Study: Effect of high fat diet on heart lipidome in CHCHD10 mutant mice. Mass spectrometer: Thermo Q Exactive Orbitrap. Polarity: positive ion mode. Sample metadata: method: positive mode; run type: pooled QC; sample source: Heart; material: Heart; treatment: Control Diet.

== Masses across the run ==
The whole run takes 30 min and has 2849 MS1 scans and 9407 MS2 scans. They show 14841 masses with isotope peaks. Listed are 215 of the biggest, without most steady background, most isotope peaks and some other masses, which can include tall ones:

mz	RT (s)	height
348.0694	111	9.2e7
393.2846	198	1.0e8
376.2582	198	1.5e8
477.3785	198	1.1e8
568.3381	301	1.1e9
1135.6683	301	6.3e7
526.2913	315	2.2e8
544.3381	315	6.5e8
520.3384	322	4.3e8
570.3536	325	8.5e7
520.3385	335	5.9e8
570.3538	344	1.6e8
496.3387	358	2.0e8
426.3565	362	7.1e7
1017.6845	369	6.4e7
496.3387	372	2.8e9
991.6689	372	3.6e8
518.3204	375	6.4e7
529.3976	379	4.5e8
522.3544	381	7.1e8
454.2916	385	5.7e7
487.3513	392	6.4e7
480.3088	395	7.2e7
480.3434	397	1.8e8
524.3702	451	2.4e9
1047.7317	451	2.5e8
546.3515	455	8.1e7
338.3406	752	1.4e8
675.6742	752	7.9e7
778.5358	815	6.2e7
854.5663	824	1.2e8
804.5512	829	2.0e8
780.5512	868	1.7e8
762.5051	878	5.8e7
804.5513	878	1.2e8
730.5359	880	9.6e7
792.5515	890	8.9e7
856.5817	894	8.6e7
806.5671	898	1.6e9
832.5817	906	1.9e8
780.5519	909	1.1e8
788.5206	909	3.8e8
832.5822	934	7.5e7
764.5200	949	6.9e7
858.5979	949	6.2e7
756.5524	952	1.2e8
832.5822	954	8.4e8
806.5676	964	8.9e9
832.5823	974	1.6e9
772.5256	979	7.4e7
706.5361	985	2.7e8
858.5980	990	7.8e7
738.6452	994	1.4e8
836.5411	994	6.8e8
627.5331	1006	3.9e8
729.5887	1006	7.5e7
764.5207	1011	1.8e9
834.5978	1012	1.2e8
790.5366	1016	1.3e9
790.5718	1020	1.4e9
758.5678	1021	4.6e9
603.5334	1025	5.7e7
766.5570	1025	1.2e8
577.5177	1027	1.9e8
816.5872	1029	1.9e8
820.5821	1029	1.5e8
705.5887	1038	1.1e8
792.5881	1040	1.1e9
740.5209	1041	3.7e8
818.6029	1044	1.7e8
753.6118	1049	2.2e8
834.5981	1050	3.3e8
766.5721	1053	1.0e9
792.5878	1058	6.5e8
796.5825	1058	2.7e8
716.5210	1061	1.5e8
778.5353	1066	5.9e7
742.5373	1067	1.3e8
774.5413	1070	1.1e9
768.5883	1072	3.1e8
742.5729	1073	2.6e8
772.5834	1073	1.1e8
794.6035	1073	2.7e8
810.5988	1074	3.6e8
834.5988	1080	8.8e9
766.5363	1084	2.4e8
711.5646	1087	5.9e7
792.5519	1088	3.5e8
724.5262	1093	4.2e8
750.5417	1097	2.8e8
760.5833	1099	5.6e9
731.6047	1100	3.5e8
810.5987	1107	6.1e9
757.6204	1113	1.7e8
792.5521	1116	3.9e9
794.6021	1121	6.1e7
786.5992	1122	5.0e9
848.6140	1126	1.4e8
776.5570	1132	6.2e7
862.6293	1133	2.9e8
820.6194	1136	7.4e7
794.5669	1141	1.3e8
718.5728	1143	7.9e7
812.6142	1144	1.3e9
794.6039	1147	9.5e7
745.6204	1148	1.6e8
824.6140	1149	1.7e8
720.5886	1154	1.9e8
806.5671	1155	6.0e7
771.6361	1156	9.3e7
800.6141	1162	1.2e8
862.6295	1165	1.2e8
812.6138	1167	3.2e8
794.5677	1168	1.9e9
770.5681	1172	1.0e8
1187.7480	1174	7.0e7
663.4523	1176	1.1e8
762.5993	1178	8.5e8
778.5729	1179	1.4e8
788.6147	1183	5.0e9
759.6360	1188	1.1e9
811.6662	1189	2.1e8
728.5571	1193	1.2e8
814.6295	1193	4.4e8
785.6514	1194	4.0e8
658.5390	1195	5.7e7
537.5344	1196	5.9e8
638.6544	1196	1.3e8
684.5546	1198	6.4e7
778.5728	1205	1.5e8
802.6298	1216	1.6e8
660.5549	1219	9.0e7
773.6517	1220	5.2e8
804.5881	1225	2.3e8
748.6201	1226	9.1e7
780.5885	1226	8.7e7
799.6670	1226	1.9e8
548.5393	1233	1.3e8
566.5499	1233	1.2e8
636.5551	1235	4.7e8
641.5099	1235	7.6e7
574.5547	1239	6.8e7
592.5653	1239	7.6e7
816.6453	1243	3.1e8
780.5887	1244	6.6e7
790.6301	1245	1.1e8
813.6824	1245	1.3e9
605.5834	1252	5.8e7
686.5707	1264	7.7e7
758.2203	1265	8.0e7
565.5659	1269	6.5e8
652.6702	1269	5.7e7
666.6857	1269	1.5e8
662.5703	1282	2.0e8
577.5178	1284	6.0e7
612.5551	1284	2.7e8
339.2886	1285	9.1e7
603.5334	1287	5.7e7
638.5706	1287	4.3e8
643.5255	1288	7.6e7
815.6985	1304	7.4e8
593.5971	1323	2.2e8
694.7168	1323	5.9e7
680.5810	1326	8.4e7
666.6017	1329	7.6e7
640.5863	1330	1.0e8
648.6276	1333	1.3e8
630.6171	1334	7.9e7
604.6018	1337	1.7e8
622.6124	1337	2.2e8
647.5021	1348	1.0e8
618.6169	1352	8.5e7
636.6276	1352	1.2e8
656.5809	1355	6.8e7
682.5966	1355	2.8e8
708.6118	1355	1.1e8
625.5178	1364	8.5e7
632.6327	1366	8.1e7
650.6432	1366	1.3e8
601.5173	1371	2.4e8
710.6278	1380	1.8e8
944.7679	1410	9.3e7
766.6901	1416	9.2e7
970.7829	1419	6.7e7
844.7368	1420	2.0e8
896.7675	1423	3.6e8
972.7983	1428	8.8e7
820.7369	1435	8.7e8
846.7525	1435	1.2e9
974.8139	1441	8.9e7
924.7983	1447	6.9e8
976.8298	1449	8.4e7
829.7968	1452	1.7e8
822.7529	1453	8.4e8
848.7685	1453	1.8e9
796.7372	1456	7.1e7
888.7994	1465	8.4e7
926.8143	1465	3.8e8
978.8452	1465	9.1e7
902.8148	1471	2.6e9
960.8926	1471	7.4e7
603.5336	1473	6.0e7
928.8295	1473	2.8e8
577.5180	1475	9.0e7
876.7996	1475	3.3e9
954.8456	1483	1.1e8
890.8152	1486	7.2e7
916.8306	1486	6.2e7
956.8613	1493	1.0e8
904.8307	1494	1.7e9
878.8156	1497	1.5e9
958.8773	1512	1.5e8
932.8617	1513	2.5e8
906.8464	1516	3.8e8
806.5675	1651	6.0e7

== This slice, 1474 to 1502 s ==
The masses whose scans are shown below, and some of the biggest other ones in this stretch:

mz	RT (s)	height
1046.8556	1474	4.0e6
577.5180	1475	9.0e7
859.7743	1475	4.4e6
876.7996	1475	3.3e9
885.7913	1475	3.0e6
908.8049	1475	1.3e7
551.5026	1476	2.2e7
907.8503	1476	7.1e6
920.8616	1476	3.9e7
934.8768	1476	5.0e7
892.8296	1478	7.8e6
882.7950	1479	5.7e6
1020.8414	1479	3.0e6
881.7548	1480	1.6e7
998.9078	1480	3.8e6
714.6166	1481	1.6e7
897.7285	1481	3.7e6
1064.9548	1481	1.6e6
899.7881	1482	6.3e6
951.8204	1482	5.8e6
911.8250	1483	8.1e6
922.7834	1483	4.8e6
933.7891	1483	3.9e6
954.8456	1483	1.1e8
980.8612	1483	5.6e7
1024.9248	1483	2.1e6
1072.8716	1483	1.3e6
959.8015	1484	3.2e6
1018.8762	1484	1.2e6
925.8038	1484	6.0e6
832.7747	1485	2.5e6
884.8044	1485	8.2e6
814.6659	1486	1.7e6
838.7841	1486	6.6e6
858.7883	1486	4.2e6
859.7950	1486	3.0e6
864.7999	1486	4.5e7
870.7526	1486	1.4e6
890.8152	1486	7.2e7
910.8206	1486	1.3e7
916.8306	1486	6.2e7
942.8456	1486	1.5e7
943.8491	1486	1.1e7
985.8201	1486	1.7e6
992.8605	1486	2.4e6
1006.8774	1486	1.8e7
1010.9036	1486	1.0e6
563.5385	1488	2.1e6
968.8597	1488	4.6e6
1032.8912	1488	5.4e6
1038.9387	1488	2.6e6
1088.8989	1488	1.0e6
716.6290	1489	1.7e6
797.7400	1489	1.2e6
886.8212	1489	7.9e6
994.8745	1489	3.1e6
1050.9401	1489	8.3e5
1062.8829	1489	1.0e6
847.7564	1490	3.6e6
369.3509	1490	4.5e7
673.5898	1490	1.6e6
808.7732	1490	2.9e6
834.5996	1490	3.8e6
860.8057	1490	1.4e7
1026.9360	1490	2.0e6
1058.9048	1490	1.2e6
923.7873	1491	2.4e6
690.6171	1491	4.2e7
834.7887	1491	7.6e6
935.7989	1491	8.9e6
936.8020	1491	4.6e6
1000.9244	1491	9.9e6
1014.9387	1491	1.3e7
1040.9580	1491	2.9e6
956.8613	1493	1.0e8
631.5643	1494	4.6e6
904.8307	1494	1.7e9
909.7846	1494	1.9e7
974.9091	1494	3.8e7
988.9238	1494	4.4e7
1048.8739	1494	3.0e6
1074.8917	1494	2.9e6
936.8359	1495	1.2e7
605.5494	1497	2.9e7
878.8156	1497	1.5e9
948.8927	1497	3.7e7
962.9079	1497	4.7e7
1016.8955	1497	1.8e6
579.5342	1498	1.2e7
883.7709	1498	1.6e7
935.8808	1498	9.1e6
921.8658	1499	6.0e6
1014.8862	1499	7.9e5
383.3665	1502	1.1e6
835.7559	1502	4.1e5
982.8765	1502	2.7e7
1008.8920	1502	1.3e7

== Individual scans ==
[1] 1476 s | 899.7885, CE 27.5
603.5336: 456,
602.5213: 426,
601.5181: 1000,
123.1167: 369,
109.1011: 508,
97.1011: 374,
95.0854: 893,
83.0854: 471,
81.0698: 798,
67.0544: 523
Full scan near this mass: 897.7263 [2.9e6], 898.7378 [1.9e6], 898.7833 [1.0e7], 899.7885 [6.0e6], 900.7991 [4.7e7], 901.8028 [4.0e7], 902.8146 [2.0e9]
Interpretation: Ion formula probably C57H104NO6+.

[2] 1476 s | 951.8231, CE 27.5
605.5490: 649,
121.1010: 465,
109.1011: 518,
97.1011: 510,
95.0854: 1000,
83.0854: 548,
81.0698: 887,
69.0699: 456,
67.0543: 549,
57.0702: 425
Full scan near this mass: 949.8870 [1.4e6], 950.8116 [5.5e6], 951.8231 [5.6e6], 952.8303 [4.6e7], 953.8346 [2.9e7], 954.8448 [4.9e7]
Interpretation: Ion formula C61H108NO6+; adduct and structure open. The selected precursor is its M+1 isotope peak. Confidence 0.98.

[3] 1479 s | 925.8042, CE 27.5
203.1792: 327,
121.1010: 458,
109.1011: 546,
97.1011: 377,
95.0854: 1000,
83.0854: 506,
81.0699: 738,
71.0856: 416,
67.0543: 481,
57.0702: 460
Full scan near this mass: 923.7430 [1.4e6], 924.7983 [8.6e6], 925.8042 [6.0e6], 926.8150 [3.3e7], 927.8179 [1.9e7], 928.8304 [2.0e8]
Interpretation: Ion formula probably C59H106NO6+.

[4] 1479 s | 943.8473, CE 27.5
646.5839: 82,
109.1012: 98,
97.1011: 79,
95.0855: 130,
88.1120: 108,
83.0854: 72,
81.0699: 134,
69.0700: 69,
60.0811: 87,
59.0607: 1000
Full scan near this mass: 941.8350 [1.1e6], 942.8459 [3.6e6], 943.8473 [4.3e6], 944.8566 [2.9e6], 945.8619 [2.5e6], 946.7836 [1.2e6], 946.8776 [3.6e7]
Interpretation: Low-mass fragments fit 109.1012 C8H13+, 97.1011 C7H13+, 95.0855 C7H11+, 88.1120 C5H14N+, 83.0854 C6H11+, 81.0699 C6H9+, 69.0700 C5H9+, 60.0811 C3H10N+, 59.0607 C2H7N2+.

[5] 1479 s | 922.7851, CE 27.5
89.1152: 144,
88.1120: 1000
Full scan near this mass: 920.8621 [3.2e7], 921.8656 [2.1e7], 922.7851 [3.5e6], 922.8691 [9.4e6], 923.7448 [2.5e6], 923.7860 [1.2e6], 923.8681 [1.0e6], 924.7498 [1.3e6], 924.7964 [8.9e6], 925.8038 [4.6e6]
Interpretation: Ion formula C59H104NO6+; adduct and structure open. Confidence 0.93. Class: Glycerolipids.

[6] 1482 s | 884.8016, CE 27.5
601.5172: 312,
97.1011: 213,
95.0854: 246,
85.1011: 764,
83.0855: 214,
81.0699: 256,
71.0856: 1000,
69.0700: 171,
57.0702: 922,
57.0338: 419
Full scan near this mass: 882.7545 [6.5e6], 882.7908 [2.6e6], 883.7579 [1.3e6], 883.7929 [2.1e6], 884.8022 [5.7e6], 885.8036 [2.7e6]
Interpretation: Low-mass fragments fit 97.1011 C7H13+, 95.0854 C7H11+, 85.1011 C6H13+, 83.0855 C6H11+, 81.0699 C6H9+, 71.0856 C5H11+, 69.0700 C5H9+, 57.0702 C4H9+, 57.0338 C3H5O+.

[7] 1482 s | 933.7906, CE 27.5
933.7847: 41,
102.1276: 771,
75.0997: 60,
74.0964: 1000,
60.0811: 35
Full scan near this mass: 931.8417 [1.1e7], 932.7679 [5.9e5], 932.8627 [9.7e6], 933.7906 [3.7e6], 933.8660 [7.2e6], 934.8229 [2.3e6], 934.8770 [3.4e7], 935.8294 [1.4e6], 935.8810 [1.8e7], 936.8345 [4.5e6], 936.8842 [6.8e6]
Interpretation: Ion formula probably C61H105O6+. This ion alone may not settle the call. Some main peaks are unassigned, so the spectrum may be mixed. The spectrum may be mixed.

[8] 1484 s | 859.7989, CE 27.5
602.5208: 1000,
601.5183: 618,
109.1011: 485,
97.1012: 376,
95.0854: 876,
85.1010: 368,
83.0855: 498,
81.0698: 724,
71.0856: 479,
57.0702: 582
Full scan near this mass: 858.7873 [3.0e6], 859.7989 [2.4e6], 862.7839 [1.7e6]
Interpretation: Low-mass fragments fit 109.1011 C8H13+, 97.1012 C7H13+, 95.0854 C7H11+, 85.1010 C6H13+, 83.0855 C6H11+, 81.0698 C6H9+, 71.0856 C5H11+, 57.0702 C4H9+.

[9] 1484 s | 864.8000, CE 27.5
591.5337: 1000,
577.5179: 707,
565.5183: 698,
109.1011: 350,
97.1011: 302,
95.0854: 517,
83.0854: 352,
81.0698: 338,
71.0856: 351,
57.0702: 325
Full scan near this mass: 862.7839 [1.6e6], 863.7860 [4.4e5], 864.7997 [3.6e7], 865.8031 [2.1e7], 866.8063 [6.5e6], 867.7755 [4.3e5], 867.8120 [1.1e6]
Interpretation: triacylglycerol; TG 51:1; C54H102O6; [M+NH4]+.
Assigned peaks:
- m/z 591.5337 C38H71O4+
- m/z 577.5179 C37H69O4+
- m/z 565.5183 C36H69O4+
- m/z 109.1011 C8H13+
- m/z 97.1011 C7H13+
- m/z 95.0854 C7H11+
- m/z 83.0854 C6H11+
- m/z 81.0698 C6H9+
- m/z 71.0856 C5H11+
- m/z 57.0702 C4H9+

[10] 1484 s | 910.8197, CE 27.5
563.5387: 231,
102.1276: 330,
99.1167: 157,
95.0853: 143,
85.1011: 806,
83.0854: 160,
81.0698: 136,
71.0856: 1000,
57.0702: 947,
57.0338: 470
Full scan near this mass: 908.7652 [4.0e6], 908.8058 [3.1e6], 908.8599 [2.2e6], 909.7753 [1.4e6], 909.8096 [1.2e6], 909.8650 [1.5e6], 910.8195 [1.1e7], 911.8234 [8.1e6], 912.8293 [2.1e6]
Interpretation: Ion formula probably C59H108NO5+. Confidence 0.57.
Assigned peaks:
- m/z 563.5387 C37H71O3+
- m/z 99.1167 C7H15+
- m/z 95.0853 C7H11+
- m/z 85.1011 C6H13+
- m/z 83.0854 C6H11+
- m/z 81.0698 C6H9+
- m/z 71.0856 C5H11+
- m/z 57.0702 C4H9+
- m/z 57.0338 C3H5O+

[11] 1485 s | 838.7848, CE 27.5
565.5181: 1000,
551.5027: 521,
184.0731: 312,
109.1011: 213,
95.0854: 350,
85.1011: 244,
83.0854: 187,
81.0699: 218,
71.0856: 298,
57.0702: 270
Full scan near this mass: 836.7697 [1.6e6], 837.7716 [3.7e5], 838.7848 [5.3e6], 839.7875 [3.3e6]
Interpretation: Lipid: TG 49:0 (C52H100O6, [M+NH4]+). Only the total of carbons and double bonds is known.
Assigned peaks:
- m/z 565.5181 C36H69O4+
- m/z 551.5027 C35H67O4+
- m/z 109.1011 C8H13+
- m/z 95.0854 C7H11+
- m/z 85.1011 C6H13+
- m/z 83.0854 C6H11+
- m/z 81.0699 C6H9+
- m/z 71.0856 C5H11+
- m/z 57.0702 C4H9+

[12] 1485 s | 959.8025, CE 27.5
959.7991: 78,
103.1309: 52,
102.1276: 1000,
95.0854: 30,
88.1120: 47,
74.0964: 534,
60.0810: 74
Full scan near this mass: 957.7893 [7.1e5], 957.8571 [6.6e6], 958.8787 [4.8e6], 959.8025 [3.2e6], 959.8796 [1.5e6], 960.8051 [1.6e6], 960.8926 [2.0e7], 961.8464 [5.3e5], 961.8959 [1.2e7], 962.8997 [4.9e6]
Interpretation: Ion formula C61H108NaO6+; adduct and structure open. This ion alone may not settle the call. Some main peaks are unassigned, so the spectrum may be mixed.

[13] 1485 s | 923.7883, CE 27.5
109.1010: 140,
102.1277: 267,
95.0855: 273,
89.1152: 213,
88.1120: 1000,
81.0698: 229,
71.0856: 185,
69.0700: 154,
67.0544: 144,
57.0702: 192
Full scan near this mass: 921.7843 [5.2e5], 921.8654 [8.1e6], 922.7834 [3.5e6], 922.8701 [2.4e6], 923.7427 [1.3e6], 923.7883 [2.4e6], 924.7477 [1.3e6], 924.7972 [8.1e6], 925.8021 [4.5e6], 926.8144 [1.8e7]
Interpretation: Ion formula C59H104NO6+; adduct and structure open. Confidence 0.95. Class: Glycerolipids. The selected precursor is its M+1 isotope peak.

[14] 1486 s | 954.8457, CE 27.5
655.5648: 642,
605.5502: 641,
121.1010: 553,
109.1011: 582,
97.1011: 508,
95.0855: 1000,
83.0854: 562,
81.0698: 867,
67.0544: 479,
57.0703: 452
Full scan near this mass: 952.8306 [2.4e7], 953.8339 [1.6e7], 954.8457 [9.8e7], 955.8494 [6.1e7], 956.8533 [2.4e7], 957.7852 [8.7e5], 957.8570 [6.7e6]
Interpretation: Level 3: TG 58:5 | C61H108O6 | [M+NH4]+. Sum composition; the individual chains are not resolved.
Assigned peaks:
- m/z 655.5648 C43H75O4+
- m/z 605.5502 C39H73O4+
- m/z 121.1010 C9H13+
- m/z 109.1011 C8H13+
- m/z 97.1011 C7H13+
- m/z 95.0855 C7H11+
- m/z 83.0854 C6H11+
- m/z 81.0698 C6H9+
- m/z 67.0544 C5H7+
- m/z 57.0703 C4H9+

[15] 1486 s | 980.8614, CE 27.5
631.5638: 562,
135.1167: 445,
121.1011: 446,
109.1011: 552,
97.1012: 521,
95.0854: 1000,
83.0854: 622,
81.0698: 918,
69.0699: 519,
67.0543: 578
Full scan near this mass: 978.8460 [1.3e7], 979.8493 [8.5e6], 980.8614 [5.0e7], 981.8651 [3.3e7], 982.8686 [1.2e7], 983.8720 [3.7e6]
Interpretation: triacylglycerol; TG 60:6; C63H110O6; [M+NH4]+. Sum composition; the individual chains are not resolved.
Assigned peaks:
- m/z 631.5638 C41H75O4+
- m/z 135.1167 C10H15+
- m/z 121.1011 C9H13+
- m/z 109.1011 C8H13+
- m/z 97.1012 C7H13+
- m/z 95.0854 C7H11+
- m/z 83.0854 C6H11+
- m/z 81.0698 C6H9+
- m/z 69.0699 C5H9+
- m/z 67.0543 C5H7+

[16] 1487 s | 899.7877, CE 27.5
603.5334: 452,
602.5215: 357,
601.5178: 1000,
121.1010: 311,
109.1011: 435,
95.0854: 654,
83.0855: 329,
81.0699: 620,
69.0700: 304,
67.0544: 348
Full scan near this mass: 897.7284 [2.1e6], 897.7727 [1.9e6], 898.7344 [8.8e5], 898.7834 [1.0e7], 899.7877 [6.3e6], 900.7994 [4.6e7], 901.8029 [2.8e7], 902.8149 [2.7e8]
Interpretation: Ion formula probably C57H104NO6+.

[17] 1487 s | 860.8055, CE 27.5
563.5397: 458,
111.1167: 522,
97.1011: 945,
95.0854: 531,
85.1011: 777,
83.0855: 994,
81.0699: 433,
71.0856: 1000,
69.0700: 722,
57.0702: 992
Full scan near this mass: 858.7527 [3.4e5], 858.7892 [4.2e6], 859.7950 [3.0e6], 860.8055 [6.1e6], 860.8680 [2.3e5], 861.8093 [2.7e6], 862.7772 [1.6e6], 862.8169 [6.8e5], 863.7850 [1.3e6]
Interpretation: Likely formula C55H102O5 ([M+NH4]+, ion C55H106NO5+). Confidence 0.80.
Assigned peaks:
- m/z 563.5397 C37H71O3+
- m/z 111.1167 C8H15+
- m/z 97.1011 C7H13+
- m/z 95.0854 C7H11+
- m/z 85.1011 C6H13+
- m/z 83.0855 C6H11+
- m/z 81.0699 C6H9+
- m/z 71.0856 C5H11+
- m/z 69.0700 C5H9+
- m/z 57.0702 C4H9+

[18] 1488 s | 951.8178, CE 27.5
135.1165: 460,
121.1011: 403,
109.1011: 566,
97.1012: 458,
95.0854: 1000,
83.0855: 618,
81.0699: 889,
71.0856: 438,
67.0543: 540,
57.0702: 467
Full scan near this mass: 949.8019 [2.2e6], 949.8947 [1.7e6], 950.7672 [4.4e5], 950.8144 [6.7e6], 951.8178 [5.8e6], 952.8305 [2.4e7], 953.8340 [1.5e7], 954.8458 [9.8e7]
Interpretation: Ion formula C61H108NO6+; adduct and structure open. The selected precursor is its M+1 isotope peak. Confidence 0.98.

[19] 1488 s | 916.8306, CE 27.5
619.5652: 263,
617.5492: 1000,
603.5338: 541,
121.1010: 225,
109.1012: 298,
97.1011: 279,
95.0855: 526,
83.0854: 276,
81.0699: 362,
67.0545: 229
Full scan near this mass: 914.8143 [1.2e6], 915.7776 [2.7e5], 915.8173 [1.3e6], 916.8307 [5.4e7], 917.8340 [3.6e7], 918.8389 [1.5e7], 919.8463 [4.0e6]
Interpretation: triacylglycerol; TG 55:3; C58H106O6; [M+NH4]+. Only the total of carbons and double bonds is known.
Assigned peaks:
- m/z 619.5652 C40H75O4+
- m/z 617.5492 C40H73O4+
- m/z 603.5338 C39H71O4+
- m/z 121.1010 C9H13+
- m/z 109.1012 C8H13+
- m/z 97.1011 C7H13+
- m/z 95.0855 C7H11+
- m/z 83.0854 C6H11+
- m/z 81.0699 C6H9+
- m/z 67.0545 C5H7+

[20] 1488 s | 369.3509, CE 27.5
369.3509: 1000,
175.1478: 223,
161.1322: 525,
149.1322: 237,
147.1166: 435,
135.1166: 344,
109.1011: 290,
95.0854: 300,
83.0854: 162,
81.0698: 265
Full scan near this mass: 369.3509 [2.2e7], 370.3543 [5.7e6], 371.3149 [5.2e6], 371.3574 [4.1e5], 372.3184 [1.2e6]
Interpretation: Ion formula C27H45+; adduct and structure open. Confidence 1.00. Class: Steroids and steroid derivatives. May be an in-source fragment.
Assigned peaks:
- m/z 369.3509 precursor
- m/z 175.1478 C13H19+
- m/z 161.1322 C12H17+
- m/z 149.1322 C11H17+
- m/z 147.1166 C11H15+
- m/z 135.1166 C10H15+
- m/z 109.1011 C8H13+
- m/z 95.0854 C7H11+
- m/z 83.0854 C6H11+
- m/z 81.0698 C6H9+

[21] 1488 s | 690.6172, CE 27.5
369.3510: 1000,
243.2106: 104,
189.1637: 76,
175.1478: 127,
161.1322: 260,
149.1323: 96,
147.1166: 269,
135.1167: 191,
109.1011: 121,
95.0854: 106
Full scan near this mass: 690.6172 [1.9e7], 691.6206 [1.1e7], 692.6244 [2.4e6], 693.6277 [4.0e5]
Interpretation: Level 3: CE 20:4 | C47H76O2 | [M+NH4]+. The chain is known only by its carbons and double bonds.
Assigned peaks:
- m/z 369.3510 C27H45+
- m/z 243.2106 C18H27+
- m/z 189.1637 C14H21+
- m/z 175.1478 C13H19+
- m/z 161.1322 C12H17+
- m/z 149.1323 C11H17+
- m/z 147.1166 C11H15+
- m/z 135.1167 C10H15+
- m/z 109.1011 C8H13+
- m/z 95.0854 C7H11+

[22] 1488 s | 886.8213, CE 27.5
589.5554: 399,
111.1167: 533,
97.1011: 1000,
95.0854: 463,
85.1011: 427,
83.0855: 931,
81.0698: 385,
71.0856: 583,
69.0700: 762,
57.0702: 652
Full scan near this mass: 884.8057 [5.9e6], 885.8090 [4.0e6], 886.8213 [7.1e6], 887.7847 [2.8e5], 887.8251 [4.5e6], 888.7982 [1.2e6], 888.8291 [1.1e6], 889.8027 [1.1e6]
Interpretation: Likely formula C57H104O5 ([M+NH4]+, ion C57H108NO5+). Confidence 0.85.
Assigned peaks:
- m/z 589.5554 C39H73O3+
- m/z 111.1167 C8H15+
- m/z 97.1011 C7H13+
- m/z 95.0854 C7H11+
- m/z 85.1011 C6H13+
- m/z 83.0855 C6H11+
- m/z 81.0698 C6H9+
- m/z 71.0856 C5H11+
- m/z 69.0700 C5H9+
- m/z 57.0702 C4H9+

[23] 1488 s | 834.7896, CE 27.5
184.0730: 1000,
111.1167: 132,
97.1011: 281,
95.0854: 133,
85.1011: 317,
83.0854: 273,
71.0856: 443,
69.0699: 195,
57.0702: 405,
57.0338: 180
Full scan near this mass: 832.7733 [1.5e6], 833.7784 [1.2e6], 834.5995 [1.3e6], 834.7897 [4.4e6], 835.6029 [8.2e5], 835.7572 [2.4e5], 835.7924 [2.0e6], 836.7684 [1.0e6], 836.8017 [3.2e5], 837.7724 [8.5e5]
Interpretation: Low-mass fragments fit 111.1167 C8H15+, 97.1011 C7H13+, 95.0854 C7H11+, 85.1011 C6H13+, 83.0854 C6H11+, 71.0856 C5H11+, 69.0699 C5H9+, 57.0702 C4H9+, 57.0338 C3H5O+.

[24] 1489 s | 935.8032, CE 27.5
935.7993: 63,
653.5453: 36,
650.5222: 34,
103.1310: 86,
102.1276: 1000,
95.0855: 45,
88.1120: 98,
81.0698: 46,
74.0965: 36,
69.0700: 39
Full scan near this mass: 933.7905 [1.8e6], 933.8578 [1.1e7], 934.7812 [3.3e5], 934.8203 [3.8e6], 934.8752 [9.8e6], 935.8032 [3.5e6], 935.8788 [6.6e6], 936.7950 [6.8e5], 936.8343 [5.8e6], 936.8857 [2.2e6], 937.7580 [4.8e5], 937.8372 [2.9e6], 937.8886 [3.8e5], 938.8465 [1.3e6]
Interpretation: Ion formula C61H107O6+; adduct and structure open. This ion alone may not settle the call. Some main peaks are unassigned, so the spectrum may be mixed. The spectrum may be mixed.

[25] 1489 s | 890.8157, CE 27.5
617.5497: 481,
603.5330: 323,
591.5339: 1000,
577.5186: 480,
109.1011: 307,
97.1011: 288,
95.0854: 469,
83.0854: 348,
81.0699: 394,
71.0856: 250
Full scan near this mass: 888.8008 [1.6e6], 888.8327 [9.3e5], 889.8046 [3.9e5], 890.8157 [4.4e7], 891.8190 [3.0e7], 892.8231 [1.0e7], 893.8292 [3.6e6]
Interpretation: Level 3: TG 53:2 | C56H104O6 | [M+NH4]+. Only the total of carbons and double bonds is known.
Assigned peaks:
- m/z 617.5497 C40H73O4+
- m/z 603.5330 C39H71O4+
- m/z 591.5339 C38H71O4+
- m/z 577.5186 C37H69O4+
- m/z 109.1011 C8H13+
- m/z 97.1011 C7H13+
- m/z 95.0854 C7H11+
- m/z 83.0854 C6H11+
- m/z 81.0699 C6H9+
- m/z 71.0856 C5H11+

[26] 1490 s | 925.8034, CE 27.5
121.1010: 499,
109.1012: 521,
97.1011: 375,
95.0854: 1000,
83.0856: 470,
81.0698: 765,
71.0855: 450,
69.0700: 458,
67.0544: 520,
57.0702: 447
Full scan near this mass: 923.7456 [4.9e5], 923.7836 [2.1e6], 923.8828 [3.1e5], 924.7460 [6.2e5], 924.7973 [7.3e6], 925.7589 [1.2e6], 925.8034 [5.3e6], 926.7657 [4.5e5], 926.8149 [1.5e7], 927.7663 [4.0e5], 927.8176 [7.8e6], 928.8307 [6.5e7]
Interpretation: Ion formula probably C59H106NO6+.

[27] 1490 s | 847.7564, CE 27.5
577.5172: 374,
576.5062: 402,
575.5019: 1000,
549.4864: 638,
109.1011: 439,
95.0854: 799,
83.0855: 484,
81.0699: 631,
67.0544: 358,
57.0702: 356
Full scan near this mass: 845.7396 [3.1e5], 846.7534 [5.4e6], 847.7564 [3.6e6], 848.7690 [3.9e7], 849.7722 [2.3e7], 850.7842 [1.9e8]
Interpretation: Ion formula probably C53H100NO6+.

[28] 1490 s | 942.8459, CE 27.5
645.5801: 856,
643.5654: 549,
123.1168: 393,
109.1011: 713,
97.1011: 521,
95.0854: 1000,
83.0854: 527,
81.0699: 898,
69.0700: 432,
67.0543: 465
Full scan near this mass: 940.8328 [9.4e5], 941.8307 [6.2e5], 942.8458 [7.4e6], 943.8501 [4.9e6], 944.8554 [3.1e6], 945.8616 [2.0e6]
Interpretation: Ion formula probably C60H112NO6+. Confidence 0.81.
Assigned peaks:
- m/z 645.5801 C42H77O4+
- m/z 643.5654 C42H75O4+
- m/z 123.1168 C9H15+
- m/z 109.1011 C8H13+
- m/z 97.1011 C7H13+
- m/z 95.0854 C7H11+
- m/z 83.0854 C6H11+
- m/z 81.0699 C6H9+
- m/z 69.0700 C5H9+
- m/z 67.0543 C5H7+

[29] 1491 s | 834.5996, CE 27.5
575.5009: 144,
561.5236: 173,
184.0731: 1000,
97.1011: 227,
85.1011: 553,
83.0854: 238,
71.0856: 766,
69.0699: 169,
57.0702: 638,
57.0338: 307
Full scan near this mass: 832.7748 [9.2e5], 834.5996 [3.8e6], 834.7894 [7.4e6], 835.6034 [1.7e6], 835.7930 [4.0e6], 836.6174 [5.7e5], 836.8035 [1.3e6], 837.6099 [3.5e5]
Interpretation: Likely formula C48H84NO8P ([M+H]+, ion C48H85NO8P+). Confidence 0.74. Class: Glycerophospholipids. The spectrum may be mixed.
Assigned peaks:
- m/z 575.5009 C37H67O4+
- m/z 561.5236 C37H69O3+
- m/z 97.1011 C7H13+
- m/z 85.1011 C6H13+
- m/z 83.0854 C6H11+
- m/z 71.0856 C5H11+
- m/z 69.0699 C5H9+
- m/z 57.0702 C4H9+
- m/z 57.0338 C3H5O+

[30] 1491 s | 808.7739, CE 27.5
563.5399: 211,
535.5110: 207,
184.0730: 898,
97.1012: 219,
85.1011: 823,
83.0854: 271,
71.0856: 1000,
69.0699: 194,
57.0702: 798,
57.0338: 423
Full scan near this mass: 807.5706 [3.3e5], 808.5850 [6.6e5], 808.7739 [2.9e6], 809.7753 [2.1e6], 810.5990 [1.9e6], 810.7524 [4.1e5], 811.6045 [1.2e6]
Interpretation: Low-mass fragments fit 97.1012 C7H13+, 85.1011 C6H13+, 83.0854 C6H11+, 71.0856 C5H11+, 69.0699 C5H9+, 57.0702 C4H9+, 57.0338 C3H5O+.

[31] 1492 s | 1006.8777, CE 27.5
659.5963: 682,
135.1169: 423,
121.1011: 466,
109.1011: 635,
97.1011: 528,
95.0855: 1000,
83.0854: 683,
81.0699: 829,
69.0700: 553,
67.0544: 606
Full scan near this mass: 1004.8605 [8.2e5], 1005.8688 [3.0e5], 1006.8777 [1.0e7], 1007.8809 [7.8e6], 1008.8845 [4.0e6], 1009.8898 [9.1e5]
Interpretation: Ion formula C65H116NO6+; adduct and structure open. This scan alone may not settle the call. Confidence 0.97.
Assigned peaks:
- m/z 659.5963 C43H79O4+
- m/z 135.1169 C10H15+
- m/z 121.1011 C9H13+
- m/z 109.1011 C8H13+
- m/z 97.1011 C7H13+
- m/z 95.0855 C7H11+
- m/z 83.0854 C6H11+
- m/z 81.0699 C6H9+
- m/z 69.0700 C5H9+
- m/z 67.0544 C5H7+

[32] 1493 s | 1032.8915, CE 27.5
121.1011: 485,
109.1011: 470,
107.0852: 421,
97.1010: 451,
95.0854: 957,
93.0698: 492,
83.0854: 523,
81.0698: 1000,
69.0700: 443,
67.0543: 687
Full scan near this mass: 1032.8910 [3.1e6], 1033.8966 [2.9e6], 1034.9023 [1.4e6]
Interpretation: Ion formula probably C67H118NO6+. Confidence 0.89.
Assigned peaks:
- m/z 121.1011 C9H13+
- m/z 109.1011 C8H13+
- m/z 107.0852 C8H11+
- m/z 97.1010 C7H13+
- m/z 95.0854 C7H11+
- m/z 93.0698 C7H9+
- m/z 83.0854 C6H11+
- m/z 81.0698 C6H9+
- m/z 69.0700 C5H9+
- m/z 67.0543 C5H7+

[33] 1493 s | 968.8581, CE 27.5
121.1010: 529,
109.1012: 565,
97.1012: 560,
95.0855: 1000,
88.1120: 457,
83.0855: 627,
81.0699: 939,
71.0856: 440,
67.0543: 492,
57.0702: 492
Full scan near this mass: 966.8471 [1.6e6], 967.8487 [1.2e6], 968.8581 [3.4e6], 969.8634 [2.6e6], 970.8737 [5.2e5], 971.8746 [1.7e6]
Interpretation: Ion formula probably C60H115NNaO6+. This ion alone may not settle the call. Confidence 0.72.
Assigned peaks:
- m/z 121.1010 C9H13+
- m/z 109.1012 C8H13+
- m/z 97.1012 C7H13+
- m/z 95.0855 C7H11+
- m/z 88.1120 C5H14N+
- m/z 83.0855 C6H11+
- m/z 81.0699 C6H9+
- m/z 71.0856 C5H11+
- m/z 67.0543 C5H7+
- m/z 57.0702 C4H9+

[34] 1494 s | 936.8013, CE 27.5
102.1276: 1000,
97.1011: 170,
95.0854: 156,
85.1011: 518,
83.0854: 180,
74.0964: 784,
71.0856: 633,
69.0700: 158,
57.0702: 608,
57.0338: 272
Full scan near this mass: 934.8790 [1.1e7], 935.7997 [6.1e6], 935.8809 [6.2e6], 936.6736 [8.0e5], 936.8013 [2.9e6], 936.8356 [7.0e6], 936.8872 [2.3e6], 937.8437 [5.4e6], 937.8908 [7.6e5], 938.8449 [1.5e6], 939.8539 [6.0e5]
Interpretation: Low-mass fragments fit 102.1276 C6H16N+, 97.1011 C7H13+, 95.0854 C7H11+, 85.1011 C6H13+, 83.0854 C6H11+, 74.0964 C4H12N+, 71.0856 C5H11+, 69.0700 C5H9+, 57.0702 C4H9+, 57.0338 C3H5O+. The spectrum may be mixed.

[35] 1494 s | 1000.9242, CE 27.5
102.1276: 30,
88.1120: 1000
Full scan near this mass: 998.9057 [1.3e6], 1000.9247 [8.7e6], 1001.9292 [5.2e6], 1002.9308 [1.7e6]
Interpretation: Ion formula probably C64H122NO6+. Confidence 0.82. Class: Glycerolipids. This scan alone may not settle the call.

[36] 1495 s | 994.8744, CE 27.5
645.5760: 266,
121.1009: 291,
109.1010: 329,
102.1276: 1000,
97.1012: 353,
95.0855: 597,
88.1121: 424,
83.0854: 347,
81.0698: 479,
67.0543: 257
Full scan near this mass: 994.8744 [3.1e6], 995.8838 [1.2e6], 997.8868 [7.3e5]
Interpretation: Ion formula probably C62H117NNaO6+. This ion alone may not settle the call. Confidence 0.69.
Assigned peaks:
- m/z 645.5760 C40H78NaO4+
- m/z 121.1009 C9H13+
- m/z 109.1010 C8H13+
- m/z 102.1276 C6H16N+
- m/z 97.1012 C7H13+
- m/z 95.0855 C7H11+
- m/z 88.1121 C5H14N+
- m/z 83.0854 C6H11+
- m/z 81.0698 C6H9+
- m/z 67.0543 C5H7+

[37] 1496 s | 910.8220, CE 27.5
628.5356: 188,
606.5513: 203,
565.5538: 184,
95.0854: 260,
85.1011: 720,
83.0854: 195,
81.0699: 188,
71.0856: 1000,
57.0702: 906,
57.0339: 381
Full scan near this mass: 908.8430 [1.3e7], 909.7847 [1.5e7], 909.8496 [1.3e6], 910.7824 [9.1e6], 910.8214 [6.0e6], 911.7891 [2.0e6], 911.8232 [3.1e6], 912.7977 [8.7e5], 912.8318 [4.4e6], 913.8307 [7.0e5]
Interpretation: Ion formula probably C59H108NO5+. Confidence 0.57. The spectrum may be mixed.
Assigned peaks:
- m/z 565.5538 C37H73O3+
- m/z 95.0854 C7H11+
- m/z 85.1011 C6H13+
- m/z 83.0854 C6H11+
- m/z 81.0699 C6H9+
- m/z 71.0856 C5H11+
- m/z 57.0702 C4H9+
- m/z 57.0339 C3H5O+

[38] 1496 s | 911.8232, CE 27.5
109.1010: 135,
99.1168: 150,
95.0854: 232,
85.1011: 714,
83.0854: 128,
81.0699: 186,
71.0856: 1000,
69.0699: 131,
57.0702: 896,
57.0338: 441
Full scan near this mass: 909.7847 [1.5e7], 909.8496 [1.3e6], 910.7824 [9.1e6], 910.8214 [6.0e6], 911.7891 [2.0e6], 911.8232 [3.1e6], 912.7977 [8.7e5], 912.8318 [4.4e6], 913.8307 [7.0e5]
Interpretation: Low-mass fragments fit 109.1010 C8H13+, 99.1168 C7H15+, 95.0854 C7H11+, 85.1011 C6H13+, 83.0854 C6H11+, 81.0699 C6H9+, 71.0856 C5H11+, 69.0699 C5H9+, 57.0702 C4H9+, 57.0338 C3H5O+.

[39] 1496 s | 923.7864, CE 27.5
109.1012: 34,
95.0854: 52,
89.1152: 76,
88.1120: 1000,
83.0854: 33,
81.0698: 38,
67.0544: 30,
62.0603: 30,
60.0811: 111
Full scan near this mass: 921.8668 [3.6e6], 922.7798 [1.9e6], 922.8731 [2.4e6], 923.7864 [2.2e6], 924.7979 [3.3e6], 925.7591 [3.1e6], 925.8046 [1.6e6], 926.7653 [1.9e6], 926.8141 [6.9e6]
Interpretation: Ion formula C59H104NO6+; adduct and structure open. Confidence 0.95. Class: Glycerolipids. The selected precursor is its M+1 isotope peak.

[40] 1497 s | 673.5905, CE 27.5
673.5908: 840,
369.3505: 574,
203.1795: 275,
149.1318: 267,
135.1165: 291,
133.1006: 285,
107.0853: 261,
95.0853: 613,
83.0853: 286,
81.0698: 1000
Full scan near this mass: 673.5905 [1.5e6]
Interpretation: Appears at about the same time as scan 21, and together they fit one molecule, C47H76O2, as [M+NH4]+ there and [M+H]+ here. Probably CE 20:4, C47H76O2, as [M+H]+. Confidence 0.78.
Assigned peaks:
- m/z 673.5908 precursor
- m/z 369.3505 C27H45+
- m/z 203.1795 C15H23+
- m/z 149.1318 C11H17+
- m/z 135.1165 C10H15+
- m/z 133.1006 C10H13+
- m/z 107.0853 C8H11+
- m/z 95.0853 C7H11+
- m/z 83.0853 C6H11+
- m/z 81.0698 C6H9+

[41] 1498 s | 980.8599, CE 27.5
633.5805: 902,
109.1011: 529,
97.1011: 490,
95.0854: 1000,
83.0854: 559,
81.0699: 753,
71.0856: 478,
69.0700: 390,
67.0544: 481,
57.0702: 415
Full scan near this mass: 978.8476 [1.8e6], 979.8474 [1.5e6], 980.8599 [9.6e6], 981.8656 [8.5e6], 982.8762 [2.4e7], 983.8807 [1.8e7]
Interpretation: Ion formula C63H114NO6+; adduct and structure open. This scan alone may not settle the call. Confidence 0.91.
Assigned peaks:
- m/z 633.5805 C41H77O4+
- m/z 109.1011 C8H13+
- m/z 97.1011 C7H13+
- m/z 95.0854 C7H11+
- m/z 83.0854 C6H11+
- m/z 81.0699 C6H9+
- m/z 71.0856 C5H11+
- m/z 69.0700 C5H9+
- m/z 67.0544 C5H7+
- m/z 57.0702 C4H9+

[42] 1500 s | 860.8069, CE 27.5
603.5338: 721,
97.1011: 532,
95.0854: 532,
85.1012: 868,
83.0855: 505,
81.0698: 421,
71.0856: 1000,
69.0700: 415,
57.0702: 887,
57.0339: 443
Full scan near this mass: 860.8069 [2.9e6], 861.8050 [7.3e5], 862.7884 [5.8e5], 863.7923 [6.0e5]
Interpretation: Likely formula C55H102O5 ([M+NH4]+, ion C55H106NO5+). Confidence 0.79.
Assigned peaks:
- m/z 603.5338 C39H71O4+
- m/z 97.1011 C7H13+
- m/z 95.0854 C7H11+
- m/z 85.1012 C6H13+
- m/z 83.0855 C6H11+
- m/z 81.0698 C6H9+
- m/z 71.0856 C5H11+
- m/z 69.0700 C5H9+
- m/z 57.0702 C4H9+
- m/z 57.0339 C3H5O+

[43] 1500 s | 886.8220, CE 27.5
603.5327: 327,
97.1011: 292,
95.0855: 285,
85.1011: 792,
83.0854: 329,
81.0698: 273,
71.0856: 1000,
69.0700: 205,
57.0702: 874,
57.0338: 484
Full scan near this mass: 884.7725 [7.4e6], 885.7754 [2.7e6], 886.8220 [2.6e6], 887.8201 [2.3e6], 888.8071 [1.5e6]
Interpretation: Likely formula C57H104O5 ([M+NH4]+, ion C57H108NO5+). Confidence 0.82.
Assigned peaks:
- m/z 603.5327 C39H71O4+
- m/z 97.1011 C7H13+
- m/z 95.0855 C7H11+
- m/z 85.1011 C6H13+
- m/z 83.0854 C6H11+
- m/z 81.0698 C6H9+
- m/z 71.0856 C5H11+
- m/z 69.0700 C5H9+
- m/z 57.0702 C4H9+
- m/z 57.0338 C3H5O+

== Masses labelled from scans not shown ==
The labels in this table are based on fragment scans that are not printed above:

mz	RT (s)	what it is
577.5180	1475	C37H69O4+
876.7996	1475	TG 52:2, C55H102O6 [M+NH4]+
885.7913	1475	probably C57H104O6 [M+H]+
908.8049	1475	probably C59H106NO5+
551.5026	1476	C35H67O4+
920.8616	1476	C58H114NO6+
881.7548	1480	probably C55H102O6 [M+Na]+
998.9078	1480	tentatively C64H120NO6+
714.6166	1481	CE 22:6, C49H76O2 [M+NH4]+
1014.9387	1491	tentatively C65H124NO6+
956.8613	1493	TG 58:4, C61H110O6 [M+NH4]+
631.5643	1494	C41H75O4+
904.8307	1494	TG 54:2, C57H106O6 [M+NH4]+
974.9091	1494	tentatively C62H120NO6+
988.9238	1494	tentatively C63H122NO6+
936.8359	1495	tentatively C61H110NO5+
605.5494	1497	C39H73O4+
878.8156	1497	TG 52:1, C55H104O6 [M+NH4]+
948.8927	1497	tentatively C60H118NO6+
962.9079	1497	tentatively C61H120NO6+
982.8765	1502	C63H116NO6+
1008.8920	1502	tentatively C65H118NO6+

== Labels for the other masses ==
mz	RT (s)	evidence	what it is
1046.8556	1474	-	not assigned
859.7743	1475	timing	probably [M+H]+ of the molecule that gives 876.7996 (TG 52:2)
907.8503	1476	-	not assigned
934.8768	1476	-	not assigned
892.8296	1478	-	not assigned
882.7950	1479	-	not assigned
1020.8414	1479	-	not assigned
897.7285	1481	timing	probably [M+K]+ of the molecule that gives 881.7548 (C55H102O6)
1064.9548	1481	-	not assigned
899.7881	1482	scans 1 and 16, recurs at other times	perhaps an isotope peak of C57H104NO6+ (perhaps background, or a peak's tail)
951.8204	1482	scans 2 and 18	perhaps an isotope peak of C61H108NO6+
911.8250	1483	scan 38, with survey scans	probably an isotope peak of 910.8206
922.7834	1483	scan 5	C59H104NO6+
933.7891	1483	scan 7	tentatively C61H105O6+ (the spectrum may be mixed)
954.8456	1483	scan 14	TG 58:5, C61H108O6 [M+NH4]+
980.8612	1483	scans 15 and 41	TG 60:6, C63H110O6 [M+NH4]+
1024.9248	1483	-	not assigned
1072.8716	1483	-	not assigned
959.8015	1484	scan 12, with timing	probably [M+Na]+ of the molecule that gives 954.8456 (TG 58:5)
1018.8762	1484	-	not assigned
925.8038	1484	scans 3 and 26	perhaps an isotope peak of C59H106NO6+
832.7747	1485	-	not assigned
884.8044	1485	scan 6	not assigned
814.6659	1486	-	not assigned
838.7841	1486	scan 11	TG 49:0, C52H100O6 [M+NH4]+
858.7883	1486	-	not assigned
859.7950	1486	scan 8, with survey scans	probably an isotope peak of 858.7883
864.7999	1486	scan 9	TG 51:1, C54H102O6 [M+NH4]+
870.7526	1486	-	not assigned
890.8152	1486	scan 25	TG 53:2, C56H104O6 [M+NH4]+
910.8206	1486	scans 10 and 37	tentatively C59H108NO5+
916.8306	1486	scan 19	TG 55:3, C58H106O6 [M+NH4]+
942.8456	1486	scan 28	tentatively C60H112NO6+
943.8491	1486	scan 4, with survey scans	probably an isotope peak of 942.8456
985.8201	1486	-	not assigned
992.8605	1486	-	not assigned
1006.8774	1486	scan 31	probably C65H116NO6+
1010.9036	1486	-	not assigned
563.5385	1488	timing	probably an in-source fragment of the molecule that gives 860.8057 (C55H102O5)
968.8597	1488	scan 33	tentatively C60H115NNaO6+
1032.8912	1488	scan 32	tentatively C67H118NO6+
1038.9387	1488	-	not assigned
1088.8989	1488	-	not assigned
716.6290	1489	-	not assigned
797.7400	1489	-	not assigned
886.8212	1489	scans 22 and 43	probably C57H104O5 [M+NH4]+
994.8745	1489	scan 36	tentatively C62H117NNaO6+
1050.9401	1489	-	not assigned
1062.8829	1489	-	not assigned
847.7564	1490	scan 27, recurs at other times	perhaps an isotope peak of C53H100NO6+ (perhaps background, or a peak's tail)
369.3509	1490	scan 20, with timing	C27H45+, probably an in-source fragment of the molecule that gives 690.6171 (CE 20:4)
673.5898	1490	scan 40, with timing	probably [M+H]+ of the molecule that gives 690.6171 (CE 20:4)
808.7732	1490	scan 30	not assigned
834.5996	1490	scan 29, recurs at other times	probably C48H84NO8P [M+H]+ (the spectrum may be mixed) (perhaps background, or a peak's tail)
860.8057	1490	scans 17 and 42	probably C55H102O5 [M+NH4]+
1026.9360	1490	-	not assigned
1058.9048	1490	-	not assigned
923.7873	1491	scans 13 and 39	perhaps an isotope peak of C59H104NO6+
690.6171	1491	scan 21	CE 20:4, C47H76O2 [M+NH4]+
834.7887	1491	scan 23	not assigned
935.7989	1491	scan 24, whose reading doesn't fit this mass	not assigned
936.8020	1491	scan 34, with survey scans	probably an isotope peak of 935.7989
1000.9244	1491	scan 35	tentatively C64H122NO6+
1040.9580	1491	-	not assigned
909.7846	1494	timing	probably [M+Na]+ of the molecule that gives 904.8307 (TG 54:2)
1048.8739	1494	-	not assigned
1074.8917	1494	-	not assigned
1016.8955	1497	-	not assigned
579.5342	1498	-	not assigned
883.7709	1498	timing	probably [M+Na]+ of the molecule that gives 878.8156 (TG 52:1)
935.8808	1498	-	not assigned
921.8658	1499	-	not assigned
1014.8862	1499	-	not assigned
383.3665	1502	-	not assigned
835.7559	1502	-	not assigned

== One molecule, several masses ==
- At 1475 s, 2 masses probably come from one molecule, TG 52:2 (C55H102O6): 876.7996 [M+NH4]+ and 859.7743 [M+H]+.
- At 1480 s, 2 masses probably come from one molecule, C55H102O6: 881.7548 [M+Na]+ and 897.7285 [M+K]+.
- At 1483 s, 2 masses probably come from one molecule, TG 58:5 (C61H108O6): 954.8456 [M+NH4]+ and 959.8015 [M+Na]+.
- At 1490 s, 2 masses probably come from one molecule, C55H102O5: 860.8057 [M+NH4]+ and 563.5385 fragment.
- At 1491 s, 3 masses probably come from one molecule, CE 20:4 (C47H76O2): 690.6171 [M+NH4]+, 673.5898 [M+H]+ and 369.3509 fragment.
- At 1494 s, 2 masses probably come from one molecule, TG 54:2 (C57H106O6): 904.8307 [M+NH4]+ and 909.7846 [M+Na]+.
- At 1497 s, 2 masses probably come from one molecule, TG 52:1 (C55H104O6): 878.8156 [M+NH4]+ and 883.7709 [M+Na]+.